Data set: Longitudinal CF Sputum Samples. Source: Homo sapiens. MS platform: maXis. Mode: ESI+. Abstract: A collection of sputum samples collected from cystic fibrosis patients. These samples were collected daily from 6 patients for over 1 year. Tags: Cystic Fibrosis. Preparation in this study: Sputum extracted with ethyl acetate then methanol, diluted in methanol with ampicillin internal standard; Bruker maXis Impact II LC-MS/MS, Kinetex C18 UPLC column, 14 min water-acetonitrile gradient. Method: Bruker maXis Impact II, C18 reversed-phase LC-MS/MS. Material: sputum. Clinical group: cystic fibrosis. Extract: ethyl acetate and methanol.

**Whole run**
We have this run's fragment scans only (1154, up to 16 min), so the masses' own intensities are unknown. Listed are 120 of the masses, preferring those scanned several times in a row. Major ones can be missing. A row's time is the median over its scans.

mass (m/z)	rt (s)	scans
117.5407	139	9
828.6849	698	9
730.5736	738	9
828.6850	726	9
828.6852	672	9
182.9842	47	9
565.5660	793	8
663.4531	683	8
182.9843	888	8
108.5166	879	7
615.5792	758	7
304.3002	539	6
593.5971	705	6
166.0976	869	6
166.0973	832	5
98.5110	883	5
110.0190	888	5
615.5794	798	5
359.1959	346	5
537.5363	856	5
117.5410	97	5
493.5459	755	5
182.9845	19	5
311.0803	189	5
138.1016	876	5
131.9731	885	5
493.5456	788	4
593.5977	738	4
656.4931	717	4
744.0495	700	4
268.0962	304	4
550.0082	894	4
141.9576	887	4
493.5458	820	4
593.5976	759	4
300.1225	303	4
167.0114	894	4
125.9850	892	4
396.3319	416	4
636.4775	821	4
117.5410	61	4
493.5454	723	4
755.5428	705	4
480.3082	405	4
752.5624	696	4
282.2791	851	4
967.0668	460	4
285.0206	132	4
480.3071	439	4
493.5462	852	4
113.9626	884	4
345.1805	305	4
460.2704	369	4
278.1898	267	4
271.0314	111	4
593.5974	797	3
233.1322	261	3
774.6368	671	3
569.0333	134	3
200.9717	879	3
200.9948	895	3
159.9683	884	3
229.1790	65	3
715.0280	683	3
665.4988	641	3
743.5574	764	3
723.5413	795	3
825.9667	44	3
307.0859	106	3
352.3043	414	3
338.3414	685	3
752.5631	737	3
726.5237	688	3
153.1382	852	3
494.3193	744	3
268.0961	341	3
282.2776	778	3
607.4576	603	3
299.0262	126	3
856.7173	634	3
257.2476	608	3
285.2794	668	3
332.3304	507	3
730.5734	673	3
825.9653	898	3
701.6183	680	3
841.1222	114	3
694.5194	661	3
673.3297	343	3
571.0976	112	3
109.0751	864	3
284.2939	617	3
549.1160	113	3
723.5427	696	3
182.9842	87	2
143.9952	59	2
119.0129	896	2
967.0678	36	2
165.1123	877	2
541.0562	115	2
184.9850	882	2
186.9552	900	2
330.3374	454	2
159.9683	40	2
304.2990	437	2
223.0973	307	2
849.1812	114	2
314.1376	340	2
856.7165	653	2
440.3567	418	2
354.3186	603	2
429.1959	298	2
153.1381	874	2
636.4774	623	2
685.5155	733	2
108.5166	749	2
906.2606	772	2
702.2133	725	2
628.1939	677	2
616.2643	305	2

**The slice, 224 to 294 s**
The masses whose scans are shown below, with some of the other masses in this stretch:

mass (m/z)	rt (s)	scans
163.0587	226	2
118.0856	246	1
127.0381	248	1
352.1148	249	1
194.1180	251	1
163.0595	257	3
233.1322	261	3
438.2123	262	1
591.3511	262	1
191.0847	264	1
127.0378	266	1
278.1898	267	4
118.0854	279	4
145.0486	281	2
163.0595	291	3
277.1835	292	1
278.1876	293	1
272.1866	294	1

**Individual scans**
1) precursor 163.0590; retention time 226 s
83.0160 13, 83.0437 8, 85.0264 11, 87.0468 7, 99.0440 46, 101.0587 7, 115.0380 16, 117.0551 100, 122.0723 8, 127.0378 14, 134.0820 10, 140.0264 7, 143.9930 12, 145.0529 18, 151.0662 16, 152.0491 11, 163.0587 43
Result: Composition C6H11O5+; not identified further. This scan alone may not settle the call. Confidence 0.96.
Peak assignments: m/z 163.0587 C6H11O5+ precursor; m/z 127.0378 C6H7O3+ (loss of 2 H2O); m/z 117.0551 C5H9O3+ (loss of CH2O2); m/z 115.0380 C5H7O3+ (loss of CH4O2); m/z 101.0587 C5H9O2+ (loss of CH2O3); m/z 99.0440 C5H7O2+ (loss of CH2O2 + H2O)

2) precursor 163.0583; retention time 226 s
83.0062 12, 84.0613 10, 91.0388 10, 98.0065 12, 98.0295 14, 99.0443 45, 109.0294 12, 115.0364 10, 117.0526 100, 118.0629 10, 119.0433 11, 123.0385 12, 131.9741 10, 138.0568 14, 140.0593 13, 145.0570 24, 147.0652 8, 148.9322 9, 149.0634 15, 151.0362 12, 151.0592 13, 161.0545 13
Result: Composition C6H11O5+; not identified further. This scan alone may not settle the call.

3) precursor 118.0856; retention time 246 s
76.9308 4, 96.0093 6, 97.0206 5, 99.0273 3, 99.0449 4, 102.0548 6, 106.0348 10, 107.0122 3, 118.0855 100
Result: Ion formula probably C5H12NO2+.

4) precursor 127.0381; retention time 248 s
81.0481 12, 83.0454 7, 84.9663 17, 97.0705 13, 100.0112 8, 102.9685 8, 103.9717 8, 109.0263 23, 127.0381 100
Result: Ion formula probably C6H7O3+. This scan alone may not settle the call.

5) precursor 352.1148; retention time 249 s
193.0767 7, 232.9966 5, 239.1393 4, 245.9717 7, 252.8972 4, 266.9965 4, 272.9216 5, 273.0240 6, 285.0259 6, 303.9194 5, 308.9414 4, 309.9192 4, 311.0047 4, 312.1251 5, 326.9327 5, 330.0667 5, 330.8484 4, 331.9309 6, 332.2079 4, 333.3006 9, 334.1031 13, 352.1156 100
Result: Composition C18H19NNaO5+; not identified further. Another ion of the same compound would help confirm this.

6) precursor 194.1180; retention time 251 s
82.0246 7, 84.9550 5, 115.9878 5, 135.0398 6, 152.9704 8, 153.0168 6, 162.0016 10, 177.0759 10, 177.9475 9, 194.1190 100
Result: Ion formula probably C11H16NO2+. This scan alone may not settle the call.

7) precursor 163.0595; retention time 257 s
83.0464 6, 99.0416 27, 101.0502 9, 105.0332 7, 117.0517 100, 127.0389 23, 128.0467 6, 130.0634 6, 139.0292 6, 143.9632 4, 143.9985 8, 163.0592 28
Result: Composition C6H11O5+; not identified further. This scan alone may not settle the call.

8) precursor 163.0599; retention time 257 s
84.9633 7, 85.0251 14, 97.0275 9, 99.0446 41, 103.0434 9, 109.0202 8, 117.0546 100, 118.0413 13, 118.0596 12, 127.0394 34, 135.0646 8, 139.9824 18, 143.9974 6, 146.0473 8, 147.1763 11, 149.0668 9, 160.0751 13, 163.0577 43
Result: Composition C6H11O5+; not identified further. This scan alone may not settle the call. Confidence 0.97.
Peak assignments: m/z 163.0577 C6H11O5+ precursor; m/z 135.0646 C5H11O4+ (loss of CO); m/z 127.0394 C6H7O3+ (loss of 2 H2O); m/z 117.0546 C5H9O3+ (loss of CH2O2); m/z 99.0446 C5H7O2+ (loss of CH2O2 + H2O); m/z 97.0275 C5H5O2+

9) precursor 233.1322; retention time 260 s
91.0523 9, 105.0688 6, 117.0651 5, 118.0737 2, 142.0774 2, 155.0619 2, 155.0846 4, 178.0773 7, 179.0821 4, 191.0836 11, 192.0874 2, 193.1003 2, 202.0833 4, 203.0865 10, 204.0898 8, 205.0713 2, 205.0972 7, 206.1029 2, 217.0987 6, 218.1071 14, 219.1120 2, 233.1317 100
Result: Ion formula probably C18H17+. Confidence 0.81.
Peak assignments: m/z 233.1317 C18H17+ precursor; m/z 217.0987 C17H13+ (loss of CH4); m/z 203.0865 C16H11+ (loss of C2H6); m/z 193.1003 C15H13+ (loss of C3H4); m/z 191.0836 C15H11+ (loss of C3H6); m/z 155.0846 C12H11+ (loss of C6H6); m/z 105.0688 C8H9+ (loss of C10H8)

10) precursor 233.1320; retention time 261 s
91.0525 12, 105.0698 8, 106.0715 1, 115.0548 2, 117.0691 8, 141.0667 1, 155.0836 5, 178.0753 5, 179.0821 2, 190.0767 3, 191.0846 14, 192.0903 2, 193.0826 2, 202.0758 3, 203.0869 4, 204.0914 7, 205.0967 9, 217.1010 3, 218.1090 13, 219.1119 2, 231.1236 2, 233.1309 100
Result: Composition C18H17+; not identified further. Confidence 1.00. Class: Dibenzocycloheptenes.
Peak assignments: m/z 217.1010 C17H13+ (loss of CH4); m/z 203.0869 C16H11+ (loss of C2H6); m/z 191.0846 C15H11+ (loss of C3H6); m/z 155.0836 C12H11+ (loss of C6H6); m/z 117.0691 C9H9+ (loss of C9H8); m/z 115.0548 C9H7+ (loss of C9H10); m/z 105.0698 C8H9+ (loss of C10H8); m/z 91.0525 C7H7+ (loss of C11H10)

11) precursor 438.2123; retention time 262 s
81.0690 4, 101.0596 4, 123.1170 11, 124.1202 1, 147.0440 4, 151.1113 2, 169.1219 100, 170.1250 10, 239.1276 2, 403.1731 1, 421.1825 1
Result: Likely formula C22H28O8 ([M+NH4]+, ion C22H32NO8+). Confidence 0.86.
Peak assignments: m/z 169.1219 C10H17O2+; m/z 123.1170 C9H15+; m/z 101.0596 C5H9O2+; m/z 81.0690 C6H9+

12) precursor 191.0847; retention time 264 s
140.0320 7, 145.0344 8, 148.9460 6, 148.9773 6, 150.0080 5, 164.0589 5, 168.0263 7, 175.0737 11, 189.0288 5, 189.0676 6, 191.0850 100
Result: Ion formula probably C15H11+. May be an in-source fragment.

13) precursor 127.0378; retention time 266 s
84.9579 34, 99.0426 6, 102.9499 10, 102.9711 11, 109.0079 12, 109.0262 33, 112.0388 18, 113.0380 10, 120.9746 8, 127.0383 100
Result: Ion formula probably C6H7O3+. This scan alone may not settle the call.

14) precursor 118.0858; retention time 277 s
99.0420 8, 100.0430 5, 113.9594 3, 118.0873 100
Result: Composition C5H12NO2+; not identified further.

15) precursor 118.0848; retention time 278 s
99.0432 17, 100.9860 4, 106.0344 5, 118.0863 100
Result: Ion formula probably C5H12NO2+. This scan alone may not settle the call.

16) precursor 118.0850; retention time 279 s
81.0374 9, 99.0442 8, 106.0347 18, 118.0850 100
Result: Ion formula probably C5H12NO2+. This scan alone may not settle the call.

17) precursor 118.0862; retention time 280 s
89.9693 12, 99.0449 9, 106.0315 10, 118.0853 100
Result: Ion formula probably C5H12NO2+.

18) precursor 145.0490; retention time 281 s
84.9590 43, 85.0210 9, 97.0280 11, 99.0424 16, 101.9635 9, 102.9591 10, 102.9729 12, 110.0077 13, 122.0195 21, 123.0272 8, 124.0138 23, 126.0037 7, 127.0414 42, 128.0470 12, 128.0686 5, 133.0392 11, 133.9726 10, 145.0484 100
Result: Ion formula probably C6H9O4+.

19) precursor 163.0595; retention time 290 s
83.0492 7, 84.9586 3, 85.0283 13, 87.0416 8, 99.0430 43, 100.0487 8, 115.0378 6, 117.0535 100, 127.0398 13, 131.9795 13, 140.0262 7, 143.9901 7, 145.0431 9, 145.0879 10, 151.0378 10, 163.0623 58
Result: Losses from the precursor: CH2O2 to 117.0535, CH2O2 + H2O to 99.0430. Formula candidates: C6H11O5+ 0.91. Top candidate: [M+H]+ of C6H10O5. Under C6H11O5+: fragment formulas: 127.0398 C6H7O3+, 117.0535 C5H9O3+, 115.0378 C5H7O3+, 99.0430 C5H7O2+, 85.0283 C4H5O2+, 83.0492 C5H7O+. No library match.

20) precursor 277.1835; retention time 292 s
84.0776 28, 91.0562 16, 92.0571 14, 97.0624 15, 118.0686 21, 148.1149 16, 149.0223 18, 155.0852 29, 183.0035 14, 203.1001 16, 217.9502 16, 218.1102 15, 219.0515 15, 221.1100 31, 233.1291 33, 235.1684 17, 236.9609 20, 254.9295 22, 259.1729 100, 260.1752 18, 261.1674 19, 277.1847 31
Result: Losses from the precursor: H2O to 259.1729, C3H9N to 218.1102. Formula: undetermined. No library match.

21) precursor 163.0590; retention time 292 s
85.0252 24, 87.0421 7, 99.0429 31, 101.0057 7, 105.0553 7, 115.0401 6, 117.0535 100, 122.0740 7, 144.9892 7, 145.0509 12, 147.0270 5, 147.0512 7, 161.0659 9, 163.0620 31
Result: Ion formula probably C6H11O5+. Confidence 0.88.
Peak assignments: m/z 147.0270 C5H7O5+ (loss of CH4); m/z 117.0535 C5H9O3+ (loss of CH2O2); m/z 115.0401 C5H7O3+ (loss of CH4O2); m/z 105.0553 C4H9O3+ (loss of C2H2O2); m/z 99.0429 C5H7O2+ (loss of CH2O2 + H2O)

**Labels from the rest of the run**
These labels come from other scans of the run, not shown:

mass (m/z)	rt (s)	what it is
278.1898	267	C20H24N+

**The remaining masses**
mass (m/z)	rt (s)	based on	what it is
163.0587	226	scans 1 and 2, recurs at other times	probably C6H11O5+ (perhaps background, or a peak's tail)
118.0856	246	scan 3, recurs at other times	tentatively C5H12NO2+ (perhaps background, or a peak's tail)
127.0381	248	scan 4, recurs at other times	tentatively C6H7O3+ (perhaps background, or a peak's tail)
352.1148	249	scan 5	probably C18H19NNaO5+
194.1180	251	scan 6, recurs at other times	tentatively C11H16NO2+ (perhaps background, or a peak's tail)
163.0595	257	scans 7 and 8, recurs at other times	probably C6H11O5+ (perhaps background, or a peak's tail)
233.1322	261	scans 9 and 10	tentatively C18H17+
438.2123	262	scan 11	probably C22H28O8 [M+NH4]+
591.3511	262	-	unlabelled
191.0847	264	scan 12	tentatively C15H11+
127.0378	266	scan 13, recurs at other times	tentatively C6H7O3+ (perhaps background, or a peak's tail)
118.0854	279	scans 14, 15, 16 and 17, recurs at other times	probably C5H12NO2+ (perhaps background, or a peak's tail)
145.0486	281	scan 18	tentatively C6H9O4+
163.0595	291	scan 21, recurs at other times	tentatively C6H11O5+ (perhaps background, or a peak's tail)
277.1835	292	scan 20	unlabelled
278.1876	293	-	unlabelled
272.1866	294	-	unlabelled